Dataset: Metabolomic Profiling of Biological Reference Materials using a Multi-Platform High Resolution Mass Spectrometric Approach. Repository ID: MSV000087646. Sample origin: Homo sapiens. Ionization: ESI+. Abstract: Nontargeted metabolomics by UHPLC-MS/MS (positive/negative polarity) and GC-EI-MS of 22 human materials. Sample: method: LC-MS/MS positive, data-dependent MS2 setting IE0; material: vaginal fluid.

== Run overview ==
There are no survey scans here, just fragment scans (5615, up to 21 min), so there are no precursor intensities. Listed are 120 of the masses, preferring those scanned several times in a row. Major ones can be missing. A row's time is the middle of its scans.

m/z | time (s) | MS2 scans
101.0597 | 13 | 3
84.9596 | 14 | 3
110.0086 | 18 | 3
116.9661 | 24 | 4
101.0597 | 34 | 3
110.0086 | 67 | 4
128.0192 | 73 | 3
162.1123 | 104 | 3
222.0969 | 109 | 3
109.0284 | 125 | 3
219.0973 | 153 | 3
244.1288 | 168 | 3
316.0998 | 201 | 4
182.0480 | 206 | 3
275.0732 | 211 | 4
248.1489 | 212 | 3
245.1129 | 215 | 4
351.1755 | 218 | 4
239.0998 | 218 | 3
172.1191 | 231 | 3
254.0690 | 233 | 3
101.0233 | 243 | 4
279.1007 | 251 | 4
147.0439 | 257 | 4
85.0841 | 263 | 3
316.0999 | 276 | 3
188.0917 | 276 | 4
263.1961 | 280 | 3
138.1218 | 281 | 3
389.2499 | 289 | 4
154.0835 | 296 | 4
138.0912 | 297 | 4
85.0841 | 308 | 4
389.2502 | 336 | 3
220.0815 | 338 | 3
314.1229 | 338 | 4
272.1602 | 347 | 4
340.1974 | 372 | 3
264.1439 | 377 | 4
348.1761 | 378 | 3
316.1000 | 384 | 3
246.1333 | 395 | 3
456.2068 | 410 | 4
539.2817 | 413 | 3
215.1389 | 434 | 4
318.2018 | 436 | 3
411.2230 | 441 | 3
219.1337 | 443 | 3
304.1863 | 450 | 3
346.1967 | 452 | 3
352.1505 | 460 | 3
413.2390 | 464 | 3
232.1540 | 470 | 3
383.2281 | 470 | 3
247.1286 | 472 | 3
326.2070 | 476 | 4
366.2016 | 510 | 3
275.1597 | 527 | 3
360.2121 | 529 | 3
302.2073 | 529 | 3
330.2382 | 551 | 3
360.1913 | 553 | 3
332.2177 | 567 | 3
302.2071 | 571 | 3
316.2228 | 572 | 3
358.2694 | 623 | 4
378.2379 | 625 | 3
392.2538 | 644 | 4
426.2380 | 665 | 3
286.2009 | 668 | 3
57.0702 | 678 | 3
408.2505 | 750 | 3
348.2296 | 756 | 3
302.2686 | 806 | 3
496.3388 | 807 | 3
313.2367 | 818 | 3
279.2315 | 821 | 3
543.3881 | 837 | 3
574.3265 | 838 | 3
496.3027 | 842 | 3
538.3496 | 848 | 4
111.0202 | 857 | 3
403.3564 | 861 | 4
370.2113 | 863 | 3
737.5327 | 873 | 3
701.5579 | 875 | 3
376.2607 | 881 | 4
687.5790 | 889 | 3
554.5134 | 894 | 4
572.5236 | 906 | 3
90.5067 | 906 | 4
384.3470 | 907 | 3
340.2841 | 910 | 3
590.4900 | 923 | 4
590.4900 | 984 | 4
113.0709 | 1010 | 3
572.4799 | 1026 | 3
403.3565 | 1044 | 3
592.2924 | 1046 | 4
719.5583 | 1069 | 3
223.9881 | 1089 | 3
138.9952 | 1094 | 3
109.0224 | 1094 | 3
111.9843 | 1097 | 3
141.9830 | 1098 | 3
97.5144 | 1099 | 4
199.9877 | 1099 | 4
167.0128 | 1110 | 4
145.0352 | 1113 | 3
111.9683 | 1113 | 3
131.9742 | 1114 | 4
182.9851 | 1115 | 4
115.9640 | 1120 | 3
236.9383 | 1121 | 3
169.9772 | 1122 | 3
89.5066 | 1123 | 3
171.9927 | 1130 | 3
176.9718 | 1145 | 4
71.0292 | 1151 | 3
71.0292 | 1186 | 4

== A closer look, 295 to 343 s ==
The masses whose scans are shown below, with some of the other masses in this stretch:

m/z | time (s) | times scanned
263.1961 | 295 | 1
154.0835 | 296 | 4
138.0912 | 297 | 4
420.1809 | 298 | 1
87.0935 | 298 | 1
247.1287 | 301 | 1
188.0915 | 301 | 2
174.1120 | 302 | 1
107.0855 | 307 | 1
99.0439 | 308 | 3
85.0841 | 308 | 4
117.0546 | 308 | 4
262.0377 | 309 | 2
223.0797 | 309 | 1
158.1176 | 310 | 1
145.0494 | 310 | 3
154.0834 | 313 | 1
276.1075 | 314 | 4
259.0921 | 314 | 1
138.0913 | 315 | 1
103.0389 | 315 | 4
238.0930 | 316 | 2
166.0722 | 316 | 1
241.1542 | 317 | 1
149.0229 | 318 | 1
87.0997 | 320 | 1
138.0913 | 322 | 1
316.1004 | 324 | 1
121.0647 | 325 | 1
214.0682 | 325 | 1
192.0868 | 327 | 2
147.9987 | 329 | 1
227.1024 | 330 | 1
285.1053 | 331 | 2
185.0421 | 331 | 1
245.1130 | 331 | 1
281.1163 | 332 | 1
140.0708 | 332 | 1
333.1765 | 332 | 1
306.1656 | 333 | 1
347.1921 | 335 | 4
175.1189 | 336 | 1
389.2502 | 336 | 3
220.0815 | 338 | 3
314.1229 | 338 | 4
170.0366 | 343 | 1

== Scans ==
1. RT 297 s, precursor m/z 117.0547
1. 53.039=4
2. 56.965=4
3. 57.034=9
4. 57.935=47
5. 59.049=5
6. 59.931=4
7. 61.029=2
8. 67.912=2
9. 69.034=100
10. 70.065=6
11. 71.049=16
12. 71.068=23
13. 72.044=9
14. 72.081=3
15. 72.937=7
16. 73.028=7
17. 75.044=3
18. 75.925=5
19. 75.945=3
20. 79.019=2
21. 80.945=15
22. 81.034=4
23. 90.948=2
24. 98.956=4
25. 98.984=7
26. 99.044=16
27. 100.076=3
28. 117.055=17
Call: Ion C5H9O3+, likely [M+H]+ of C5H8O3; structure open.
Peaks:
  m/z 117.055 precursor
  m/z 99.044 C5H7O2+ (loss of H2O)
  m/z 81.034 C5H5O+ (loss of 2 H2O)
  m/z 73.028 C3H5O2+ (loss of C2H4O)
  m/z 71.049 C4H7O+ (loss of CH2O2)
  m/z 69.034 C4H5O+ (loss of CH4O2)
  m/z 59.049 C3H7O+ (loss of C2H2O2)
  m/z 57.034 C3H5O+ (loss of C2H4O2)
  m/z 53.039 C4H5+ (loss of CH2O2 + H2O)

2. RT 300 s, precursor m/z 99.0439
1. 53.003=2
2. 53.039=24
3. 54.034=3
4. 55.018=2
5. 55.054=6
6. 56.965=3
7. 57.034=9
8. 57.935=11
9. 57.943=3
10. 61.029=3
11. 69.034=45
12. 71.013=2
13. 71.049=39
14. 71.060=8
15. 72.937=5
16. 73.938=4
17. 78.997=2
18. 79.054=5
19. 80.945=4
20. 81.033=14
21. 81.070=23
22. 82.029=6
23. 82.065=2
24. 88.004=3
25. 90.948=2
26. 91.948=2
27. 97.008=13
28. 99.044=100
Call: The ion is C5H7O2+.
Peaks:
  m/z 99.044 precursor
  m/z 81.033 C5H5O+ (loss of H2O)
  m/z 71.049 C4H7O+ (loss of CO)
  m/z 71.013 C3H3O2+ (loss of C2H4)
  m/z 69.034 C4H5O+ (loss of CH2O)
  m/z 61.029 C2H5O2+ (loss of C3H2)
  m/z 57.034 C3H5O+ (loss of C2H2O)
  m/z 55.054 C4H7+ (loss of CO2)
  m/z 53.039 C4H5+ (loss of CH2O2)

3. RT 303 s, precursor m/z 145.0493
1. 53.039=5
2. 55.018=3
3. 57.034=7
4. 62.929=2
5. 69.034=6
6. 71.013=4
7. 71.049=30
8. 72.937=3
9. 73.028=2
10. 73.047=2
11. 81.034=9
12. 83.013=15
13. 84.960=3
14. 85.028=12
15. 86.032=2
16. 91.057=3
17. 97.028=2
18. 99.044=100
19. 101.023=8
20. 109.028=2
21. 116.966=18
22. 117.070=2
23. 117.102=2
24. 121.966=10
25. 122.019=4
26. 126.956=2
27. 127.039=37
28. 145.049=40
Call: The ion is C6H9O4+.
Peaks:
  m/z 145.049 precursor
  m/z 127.039 C6H7O3+ (loss of H2O)
  m/z 101.023 C4H5O3+ (loss of C2H4O)
  m/z 99.044 C5H7O2+ (loss of CH2O2)
  m/z 85.028 C4H5O2+ (loss of C2H4O2)
  m/z 83.013 C4H3O2+ (loss of C2H6O2)
  m/z 81.034 C5H5O+ (loss of CH2O2 + H2O)
  m/z 71.049 C4H7O+ (loss of C2H2O3)
  m/z 71.013 C3H3O2+ (loss of C3H6O2)
  m/z 69.034 C4H5O+ (loss of C2H4O3)
  m/z 57.034 C3H5O+ (loss of C3H4O3)
  m/z 53.039 C4H5+ (loss of C2H4O4)

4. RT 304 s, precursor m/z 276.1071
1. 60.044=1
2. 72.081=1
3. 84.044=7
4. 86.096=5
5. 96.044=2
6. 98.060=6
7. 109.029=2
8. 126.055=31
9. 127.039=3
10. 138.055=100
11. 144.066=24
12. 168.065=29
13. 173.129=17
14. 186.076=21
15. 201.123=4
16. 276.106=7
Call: Tentatively N-Acetylmuramic Acid, CC(=O)NC1C(O)OC(CO)C(O)C1OC(C)C(=O)O (C11H19NO8, [M+H-H2O]+). Likely class: Organooxygen compounds.
Peaks:
  m/z 276.106 precursor
  m/z 186.076 C8H12NO4+ (loss of C3H6O3)
  m/z 168.065 C8H10NO3+
  m/z 144.066 C6H10NO3+
  m/z 138.055 C7H8NO2+
  m/z 126.055 C6H8NO2+
  m/z 98.060 C5H8NO+
  m/z 86.096 C5H12N+
  m/z 84.044 C4H6NO+
Candidates, with the chance of each:
  N-Acetylmuramic Acid, CC(=O)NC1C(O)OC(CO)C(O)C1OC(C)C(=O)O as [M+H-H2O]+ 66%
  CC(O)=NC1C2OCC(O2)C(O)C1OC(C)C(=O)O as [M+H]+ 13%
  other 21%

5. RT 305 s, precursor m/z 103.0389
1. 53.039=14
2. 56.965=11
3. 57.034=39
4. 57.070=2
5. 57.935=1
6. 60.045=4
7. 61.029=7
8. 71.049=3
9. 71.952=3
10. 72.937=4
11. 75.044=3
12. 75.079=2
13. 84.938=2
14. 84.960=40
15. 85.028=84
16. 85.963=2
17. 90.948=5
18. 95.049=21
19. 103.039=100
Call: Ion C4H7O3+, likely [M+H]+ of C4H6O3; structure open.
Peaks:
  m/z 103.039 precursor
  m/z 85.028 C4H5O2+ (loss of H2O)
  m/z 75.044 C3H7O2+ (loss of CO)
  m/z 61.029 C2H5O2+ (loss of C2H2O)
  m/z 57.034 C3H5O+ (loss of CH2O2)
Candidates for C4H6O3 [M+H]+, with the chance of each:
  Acetoacetic acid, CC(=O)CC(=O)O 9%
  O=C1CC(O)CO1 6%
  3,4-dihydroxybut-3-en-2-one, CC(=O)C(O)=CO 5%
  other 80%

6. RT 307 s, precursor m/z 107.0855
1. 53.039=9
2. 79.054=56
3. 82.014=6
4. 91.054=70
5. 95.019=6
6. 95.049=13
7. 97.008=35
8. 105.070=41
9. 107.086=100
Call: The ion is C8H11+.
Peaks:
  m/z 107.086 precursor
  m/z 91.054 C7H7+ (loss of CH4)
  m/z 79.054 C6H7+ (loss of C2H4)
  m/z 53.039 C4H5+ (loss of C4H6)
Candidates for C8H12O [M+H-H2O]+, with the chance of each:
  2,5-dimethylcyclohexa-2,4-dien-1-ol, CC1=CC=C(C)C(O)C1 7%
  1,5-dimethylcyclohexa-2,4-dien-1-ol, CC1=CC=CC(C)(O)C1 6%
  1,4-dimethylcyclohexa-2,4-dien-1-ol, CC1=CCC(C)(O)C=C1 5%
  other 82%

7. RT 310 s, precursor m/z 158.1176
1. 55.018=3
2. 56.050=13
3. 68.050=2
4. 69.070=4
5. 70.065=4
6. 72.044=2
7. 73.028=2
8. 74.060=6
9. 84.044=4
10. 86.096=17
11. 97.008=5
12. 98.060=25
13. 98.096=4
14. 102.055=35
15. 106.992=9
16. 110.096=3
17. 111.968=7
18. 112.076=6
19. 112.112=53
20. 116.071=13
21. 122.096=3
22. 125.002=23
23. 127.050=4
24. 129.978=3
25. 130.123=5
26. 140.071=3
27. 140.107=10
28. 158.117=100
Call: The ion is C8H16NO2+.
Peaks:
  m/z 158.117 precursor
  m/z 140.107 C8H14NO+ (loss of H2O)
  m/z 130.123 C7H16NO+ (loss of CO)
  m/z 122.096 C8H12N+ (loss of 2 H2O)
  m/z 116.071 C5H10NO2+ (loss of C3H6)
  m/z 112.112 C7H14N+ (loss of CH2O2)
  m/z 112.076 C6H10NO+ (loss of C2H6O)
  m/z 110.096 C7H12N+ (loss of CH4O2)
  m/z 102.055 C4H8NO2+ (loss of C4H8)
  m/z 98.096 C6H12N+ (loss of C2H4O2)
  m/z 98.060 C5H8NO+ (loss of C3H8O)
  m/z 86.096 C5H12N+ (loss of C3H4O2)
  m/z 84.044 C4H6NO+ (loss of C4H10O)
  m/z 74.060 C3H8NO+ (loss of C5H8O)
  m/z 73.028 C3H5O2+ (loss of C5H11N)
  m/z 72.044 C3H6NO+ (loss of C5H10O)
  m/z 70.065 C4H8N+ (loss of C4H8O2)
  m/z 69.070 C5H9+ (loss of C3H7NO2)
  m/z 68.050 C4H6N+ (loss of C4H10O2)
  m/z 56.050 C3H6N+
  m/z 55.018 C3H3O+

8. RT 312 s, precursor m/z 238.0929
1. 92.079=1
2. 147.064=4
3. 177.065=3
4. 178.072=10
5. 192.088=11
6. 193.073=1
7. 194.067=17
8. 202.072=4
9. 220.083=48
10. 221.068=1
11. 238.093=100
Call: Putatively Biopterin (C9H11N5O3, [M+H]+): CC(O)C(O)c1cnc2[nH]c(N)nc(=O)c2n1.
Peaks:
  m/z 238.093 precursor
  m/z 220.083 C9H10N5O2+ (loss of H2O)
  m/z 202.072 C9H8N5O+ (loss of 2 H2O)
  m/z 194.067 C7H8N5O2+ (loss of C2H4O)
  m/z 192.088 C8H10N5O+ (loss of CH2O2)
  m/z 178.072 C7H8N5O+ (loss of C2H4O2)

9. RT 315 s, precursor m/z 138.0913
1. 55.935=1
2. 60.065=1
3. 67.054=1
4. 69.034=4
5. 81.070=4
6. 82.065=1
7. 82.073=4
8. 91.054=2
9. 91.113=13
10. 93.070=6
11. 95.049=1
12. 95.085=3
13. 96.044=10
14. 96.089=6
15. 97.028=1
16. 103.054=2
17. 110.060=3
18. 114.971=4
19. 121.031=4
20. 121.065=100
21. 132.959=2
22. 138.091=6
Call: Level 3: C8H11NO | [M+H]+ | Tyramine or isomer | NCCc1ccc(O)cc1 The spectrum does not separate it from m-Tyramine (NCCc1cccc(O)c1).
Peaks:
  m/z 138.091 precursor
  m/z 121.065 C8H9O+ (loss of NH3)
  m/z 103.054 C8H7+ (loss of H2O + NH3)
  m/z 95.049 C6H7O+ (loss of C2H5N)
  m/z 93.070 C7H9+ (loss of CH3NO)
  m/z 91.054 C7H7+ (loss of CH5NO)

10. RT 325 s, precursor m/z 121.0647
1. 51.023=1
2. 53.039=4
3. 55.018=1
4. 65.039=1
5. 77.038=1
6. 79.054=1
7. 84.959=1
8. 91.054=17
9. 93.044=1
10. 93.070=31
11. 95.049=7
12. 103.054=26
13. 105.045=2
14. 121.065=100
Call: The ion is C8H9O+. Likely class: Benzene and substituted derivatives.
Peaks:
  m/z 121.065 precursor
  m/z 103.054 C8H7+ (loss of H2O)
  m/z 95.049 C6H7O+ (loss of C2H2)
  m/z 93.070 C7H9+ (loss of CO)
  m/z 91.054 C7H7+ (loss of CH2O)
  m/z 53.039 C4H5+ (loss of C4H4O)

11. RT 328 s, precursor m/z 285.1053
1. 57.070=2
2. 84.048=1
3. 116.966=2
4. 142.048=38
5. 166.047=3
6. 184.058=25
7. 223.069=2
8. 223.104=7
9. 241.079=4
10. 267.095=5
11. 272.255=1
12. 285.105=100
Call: Ion C10H18N2NaO6+, likely [M+Na]+ of C10H18N2O6; structure open.
Peaks:
  m/z 285.105 precursor
  m/z 267.095 C10H16N2NaO5+ (loss of H2O)
  m/z 241.079 C8H14N2NaO5+ (loss of C2H4O)
  m/z 223.069 C8H12N2NaO4+ (loss of C2H6O2)
  m/z 184.058 C6H11NNaO4+
  m/z 166.047 C6H9NNaO3+
  m/z 142.048 C4H9NNaO3+
  m/z 57.070 C4H9+

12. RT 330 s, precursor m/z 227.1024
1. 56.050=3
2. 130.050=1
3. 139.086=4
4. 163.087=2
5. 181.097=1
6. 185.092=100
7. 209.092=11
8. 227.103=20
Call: The ion is C10H15N2O4+.
Peaks:
  m/z 227.103 precursor
  m/z 209.092 C10H13N2O3+ (loss of H2O)
  m/z 185.092 C8H13N2O3+ (loss of C2H2O)

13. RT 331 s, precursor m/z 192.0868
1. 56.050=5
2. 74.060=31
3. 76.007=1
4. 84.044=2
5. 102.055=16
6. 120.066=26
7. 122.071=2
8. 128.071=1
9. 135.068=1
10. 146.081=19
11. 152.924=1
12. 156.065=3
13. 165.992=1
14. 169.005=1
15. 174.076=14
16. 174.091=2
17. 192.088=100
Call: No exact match. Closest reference: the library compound, CC(=O)NC(C(=O)O)C(C)O ([M+H]+ 162.0761), shifted by +30.0106 (+CH2O). So [M+H]+ of C7H13NO5. The formula is firmer than the structure.
Peaks:
  m/z 192.088 precursor
  m/z 174.076 C7H12NO4+ (loss of H2O)
  m/z 156.065 C7H10NO3+ (loss of 2 H2O)
  m/z 146.081 C6H12NO3+ (loss of CH2O2)
  m/z 128.071 C6H10NO2+ (loss of CH2O2 + H2O)
  m/z 120.066 C4H10NO3+ (loss of C3H4O2)
  m/z 102.055 C4H8NO2+ (loss of C3H6O3)
  m/z 84.044 C4H6NO+
  m/z 74.060 C3H8NO+
  m/z 56.050 C3H6N+

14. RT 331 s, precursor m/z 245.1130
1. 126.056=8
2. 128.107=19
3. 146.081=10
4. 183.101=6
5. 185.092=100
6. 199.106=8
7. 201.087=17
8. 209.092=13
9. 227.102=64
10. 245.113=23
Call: The ion is C10H17N2O5+.
Peaks:
  m/z 245.113 precursor
  m/z 227.102 C10H15N2O4+ (loss of H2O)
  m/z 209.092 C10H13N2O3+ (loss of 2 H2O)
  m/z 201.087 C8H13N2O4+ (loss of C2H4O)
  m/z 185.092 C8H13N2O3+ (loss of C2H4O2)
  m/z 146.081 C6H12NO3+ (loss of C4H5NO2)
  m/z 128.107 C7H14NO+
  m/z 126.056 C6H8NO2+

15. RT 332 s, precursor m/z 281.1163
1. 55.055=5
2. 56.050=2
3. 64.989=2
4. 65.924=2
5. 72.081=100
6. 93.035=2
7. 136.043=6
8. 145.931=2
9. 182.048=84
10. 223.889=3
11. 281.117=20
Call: Ion C10H21N2O5S+, likely [M+H]+ of C10H20N2O5S; structure open. Likely class: Carboxylic acids and derivatives.
Peaks:
  m/z 281.117 precursor
  m/z 182.048 C5H12NO4S+ (loss of C5H9NO)
  m/z 136.043 C4H10NO2S+
  m/z 72.081 C4H10N+
  m/z 55.055 C4H7+
Candidates for C10H20N2O5S [M+H]+, with the chance of each:
  CC(C)C(N)C(=O)NC(CCS(C)(=O)=O)C(=O)O (in silico) 9%
  2-(2-aminopentanoylamino)-4-methylsulfonylbutanoic acid, CCCC(N)C(=O)NC(CCS(C)(=O)=O)C(=O)O 6%
  other 85%

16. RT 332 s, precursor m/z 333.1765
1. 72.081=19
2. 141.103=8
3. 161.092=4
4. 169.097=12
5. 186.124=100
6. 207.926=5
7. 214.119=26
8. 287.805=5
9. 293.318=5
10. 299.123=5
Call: Ion C13H25N4O6+, likely [M+H]+ of C13H24N4O6; structure open.
Peaks:
  m/z 214.119 C9H16N3O3+
  m/z 186.124 C8H16N3O2+
  m/z 169.097 C8H13N2O2+
  m/z 161.092 C6H13N2O3+
  m/z 141.103 C7H13N2O+
  m/z 72.081 C4H10N+
Candidates for C13H24N4O6 [M+H]+, with the chance of each:
  Asn-Val-Thr, CC(C)C(NC(=O)C(N)CC(N)=O)C(=O)NC(C(=O)O)C(C)O 44%
  other 56%

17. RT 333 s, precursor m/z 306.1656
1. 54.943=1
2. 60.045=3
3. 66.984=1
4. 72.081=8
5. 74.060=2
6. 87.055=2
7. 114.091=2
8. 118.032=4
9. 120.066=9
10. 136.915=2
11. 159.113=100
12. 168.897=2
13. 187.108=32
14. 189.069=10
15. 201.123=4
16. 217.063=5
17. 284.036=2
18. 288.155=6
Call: Ion C12H24N3O6+, likely [M+H]+ of C12H23N3O6; structure open.
Peaks:
  m/z 288.155 C12H22N3O5+ (loss of H2O)
  m/z 187.108 C8H15N2O3+
  m/z 159.113 C7H15N2O2+
  m/z 120.066 C4H10NO3+
  m/z 72.081 C4H10N+
Candidates for C12H23N3O6 [M+H]+, with the chance of each:
  Ser-Val-Thr, CC(C)C(NC(=O)C(N)CO)C(=O)NC(C(=O)O)C(C)O 25%
  other 75%

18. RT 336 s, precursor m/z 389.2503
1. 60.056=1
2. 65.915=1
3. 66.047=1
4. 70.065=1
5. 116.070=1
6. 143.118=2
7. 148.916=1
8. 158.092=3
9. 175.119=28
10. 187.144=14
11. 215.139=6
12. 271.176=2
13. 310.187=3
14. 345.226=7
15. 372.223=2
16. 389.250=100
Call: Ion C16H33N6O5+, likely [M+H]+ of C16H32N6O5; structure open.
Peaks:
  m/z 389.250 precursor
  m/z 372.223 C16H30N5O5+ (loss of NH3)
  m/z 310.187 C14H24N5O3+
  m/z 271.176 C12H23N4O3+
  m/z 215.139 C10H19N2O3+
  m/z 187.144 C9H19N2O2+
  m/z 175.119 C6H15N4O2+
  m/z 158.092 C6H12N3O2+
  m/z 143.118 C7H15N2O+
  m/z 116.070 C5H10NO2+
  m/z 70.065 C4H8N+

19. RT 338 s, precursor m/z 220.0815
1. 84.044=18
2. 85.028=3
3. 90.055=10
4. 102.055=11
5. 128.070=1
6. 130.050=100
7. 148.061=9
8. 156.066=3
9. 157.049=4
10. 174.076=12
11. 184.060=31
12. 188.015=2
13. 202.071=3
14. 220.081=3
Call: Ion C8H14NO6+, likely [M+H]+ of C8H13NO6; structure open.
Peaks:
  m/z 220.081 precursor
  m/z 184.060 C8H10NO4+ (loss of 2 H2O)
  m/z 174.076 C7H12NO4+ (loss of CH2O2)
  m/z 148.061 C5H10NO4+ (loss of C3H4O2)
  m/z 130.050 C5H8NO3+ (loss of C3H6O3)
  m/z 102.055 C4H8NO2+
  m/z 90.055 C3H8NO2+
  m/z 84.044 C4H6NO+
Candidates for C8H13NO6 [M+H]+, with the chance of each:
  N-lactoylglutamic acid, CC(O)C(=O)NC(CCC(=O)O)C(=O)O 49%
  other 51%

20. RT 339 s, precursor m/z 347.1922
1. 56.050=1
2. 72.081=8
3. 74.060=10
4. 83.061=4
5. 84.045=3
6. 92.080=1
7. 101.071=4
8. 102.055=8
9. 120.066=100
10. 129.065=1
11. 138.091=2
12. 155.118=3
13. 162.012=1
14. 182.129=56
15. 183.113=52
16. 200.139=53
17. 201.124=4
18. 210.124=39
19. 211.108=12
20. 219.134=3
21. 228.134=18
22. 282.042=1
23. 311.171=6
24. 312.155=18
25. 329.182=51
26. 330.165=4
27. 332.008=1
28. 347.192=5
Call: Ion C14H27N4O6+, likely [M+H]+ of C14H26N4O6; structure open. Likely class: Carboxylic acids and derivatives.
Peaks:
  m/z 347.192 precursor
  m/z 330.165 C14H24N3O6+ (loss of NH3)
  m/z 329.182 C14H25N4O5+ (loss of H2O)
  m/z 312.155 C14H22N3O5+ (loss of H2O + NH3)
  m/z 311.171 C14H23N4O4+ (loss of 2 H2O)
  m/z 228.134 C10H18N3O3+
  m/z 211.108 C10H15N2O3+
  m/z 210.124 C10H16N3O2+
  m/z 200.139 C9H18N3O2+
  m/z 183.113 C9H15N2O2+
  m/z 182.129 C9H16N3O+
  m/z 120.066 C4H10NO3+
  m/z 102.055 C4H8NO2+
  m/z 101.071 C4H9N2O+
  m/z 74.060 C3H8NO+
  m/z 72.081 C4H10N+
Candidates for C14H26N4O6 [M+H]+, with the chance of each:
  Gln-Val-Thr, CC(C)C(NC(=O)C(N)CCC(N)=O)C(=O)NC(C(=O)O)C(C)O 44%
  other 56%

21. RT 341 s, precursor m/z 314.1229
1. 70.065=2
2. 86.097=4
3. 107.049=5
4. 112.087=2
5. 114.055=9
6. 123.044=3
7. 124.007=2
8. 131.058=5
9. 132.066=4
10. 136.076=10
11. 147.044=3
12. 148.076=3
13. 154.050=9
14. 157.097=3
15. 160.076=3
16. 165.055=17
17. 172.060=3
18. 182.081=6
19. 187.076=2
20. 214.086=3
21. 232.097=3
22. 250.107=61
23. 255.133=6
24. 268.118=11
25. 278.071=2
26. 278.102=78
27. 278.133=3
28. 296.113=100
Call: Ion C14H20NO7+, likely [M+H]+ of C14H19NO7; structure open.
Peaks:
  m/z 296.113 C14H18NO6+ (loss of H2O)
  m/z 278.102 C14H16NO5+ (loss of 2 H2O)
  m/z 268.118 C13H18NO5+ (loss of CH2O2)
  m/z 250.107 C13H16NO4+ (loss of CH2O2 + H2O)
  m/z 182.081 C9H12NO3+
  m/z 165.055 C9H9O3+
  m/z 154.050 C7H8NO3+
  m/z 136.076 C8H10NO+
  m/z 132.066 C5H10NO3+
  m/z 114.055 C5H8NO2+
  m/z 107.049 C7H7O+
Candidates for C14H19NO7 [M+H]+, with the chance of each:
  O=C(O)C(Cc1ccc(O)cc1)NCC1(O)OCC(O)C1O (in silico) 13%
  O=C(O)C(Cc1ccc(O)cc1)NCC(=O)C(O)C(O)CO (in silico) 6%
  other 81%

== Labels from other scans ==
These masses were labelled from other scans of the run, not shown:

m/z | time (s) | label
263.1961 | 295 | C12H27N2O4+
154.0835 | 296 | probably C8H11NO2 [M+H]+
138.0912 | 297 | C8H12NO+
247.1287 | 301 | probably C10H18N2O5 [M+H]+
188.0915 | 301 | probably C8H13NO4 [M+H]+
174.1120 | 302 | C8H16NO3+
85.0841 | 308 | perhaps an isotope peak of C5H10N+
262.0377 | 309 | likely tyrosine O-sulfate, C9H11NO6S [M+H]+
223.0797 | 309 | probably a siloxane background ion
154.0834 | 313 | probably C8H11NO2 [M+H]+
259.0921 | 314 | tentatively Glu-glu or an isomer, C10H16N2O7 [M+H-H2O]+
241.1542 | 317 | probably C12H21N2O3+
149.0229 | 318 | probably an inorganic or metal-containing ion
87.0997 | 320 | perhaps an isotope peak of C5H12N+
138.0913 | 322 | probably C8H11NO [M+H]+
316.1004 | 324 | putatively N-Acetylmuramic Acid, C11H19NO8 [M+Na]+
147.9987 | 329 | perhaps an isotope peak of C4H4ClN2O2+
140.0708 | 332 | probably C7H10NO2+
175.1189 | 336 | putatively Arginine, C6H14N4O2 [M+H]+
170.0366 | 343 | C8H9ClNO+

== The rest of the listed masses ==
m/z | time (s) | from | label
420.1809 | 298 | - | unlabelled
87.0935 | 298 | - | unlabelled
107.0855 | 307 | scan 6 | C8H11+
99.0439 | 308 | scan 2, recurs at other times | C5H7O2+ (perhaps background, or a peak's tail)
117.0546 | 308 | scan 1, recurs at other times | probably C5H8O3 [M+H]+ (perhaps background, or a peak's tail)
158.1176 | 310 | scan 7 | C8H16NO2+
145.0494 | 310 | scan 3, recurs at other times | C6H9O4+ (perhaps background, or a peak's tail)
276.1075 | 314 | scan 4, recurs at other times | tentatively N-Acetylmuramic Acid, C11H19NO8 [M+H-H2O]+ (perhaps background, or a peak's tail)
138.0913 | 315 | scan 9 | tentatively Tyramine or an isomer, C8H11NO [M+H]+
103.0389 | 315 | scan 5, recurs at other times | probably C4H6O3 [M+H]+ (perhaps background, or a peak's tail)
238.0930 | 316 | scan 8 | putatively Biopterin, C9H11N5O3 [M+H]+
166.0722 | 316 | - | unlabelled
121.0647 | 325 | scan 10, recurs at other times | C8H9O+ (perhaps background, or a peak's tail)
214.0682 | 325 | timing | probably [M+Na]+ of the molecule that gives 192.0868 (C7H13NO5)
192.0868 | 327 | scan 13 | probably C7H13NO5 [M+H]+
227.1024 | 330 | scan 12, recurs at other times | C10H15N2O4+ (perhaps background, or a peak's tail)
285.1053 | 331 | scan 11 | probably C10H18N2O6 [M+Na]+
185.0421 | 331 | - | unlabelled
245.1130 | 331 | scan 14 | C10H17N2O5+
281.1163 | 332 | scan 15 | probably C10H20N2O5S [M+H]+
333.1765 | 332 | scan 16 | probably C13H24N4O6 [M+H]+
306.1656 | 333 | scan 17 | probably C12H23N3O6 [M+H]+
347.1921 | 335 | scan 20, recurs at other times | probably C14H26N4O6 [M+H]+ (perhaps background, or a peak's tail)
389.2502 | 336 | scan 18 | probably C16H32N6O5 [M+H]+
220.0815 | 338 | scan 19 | probably C8H13NO6 [M+H]+
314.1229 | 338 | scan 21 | probably C14H19NO7 [M+H]+

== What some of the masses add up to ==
- At 327 s, 2 masses probably come from one molecule, C7H13NO5: 192.0868 [M+H]+ and 214.0682 [M+Na]+.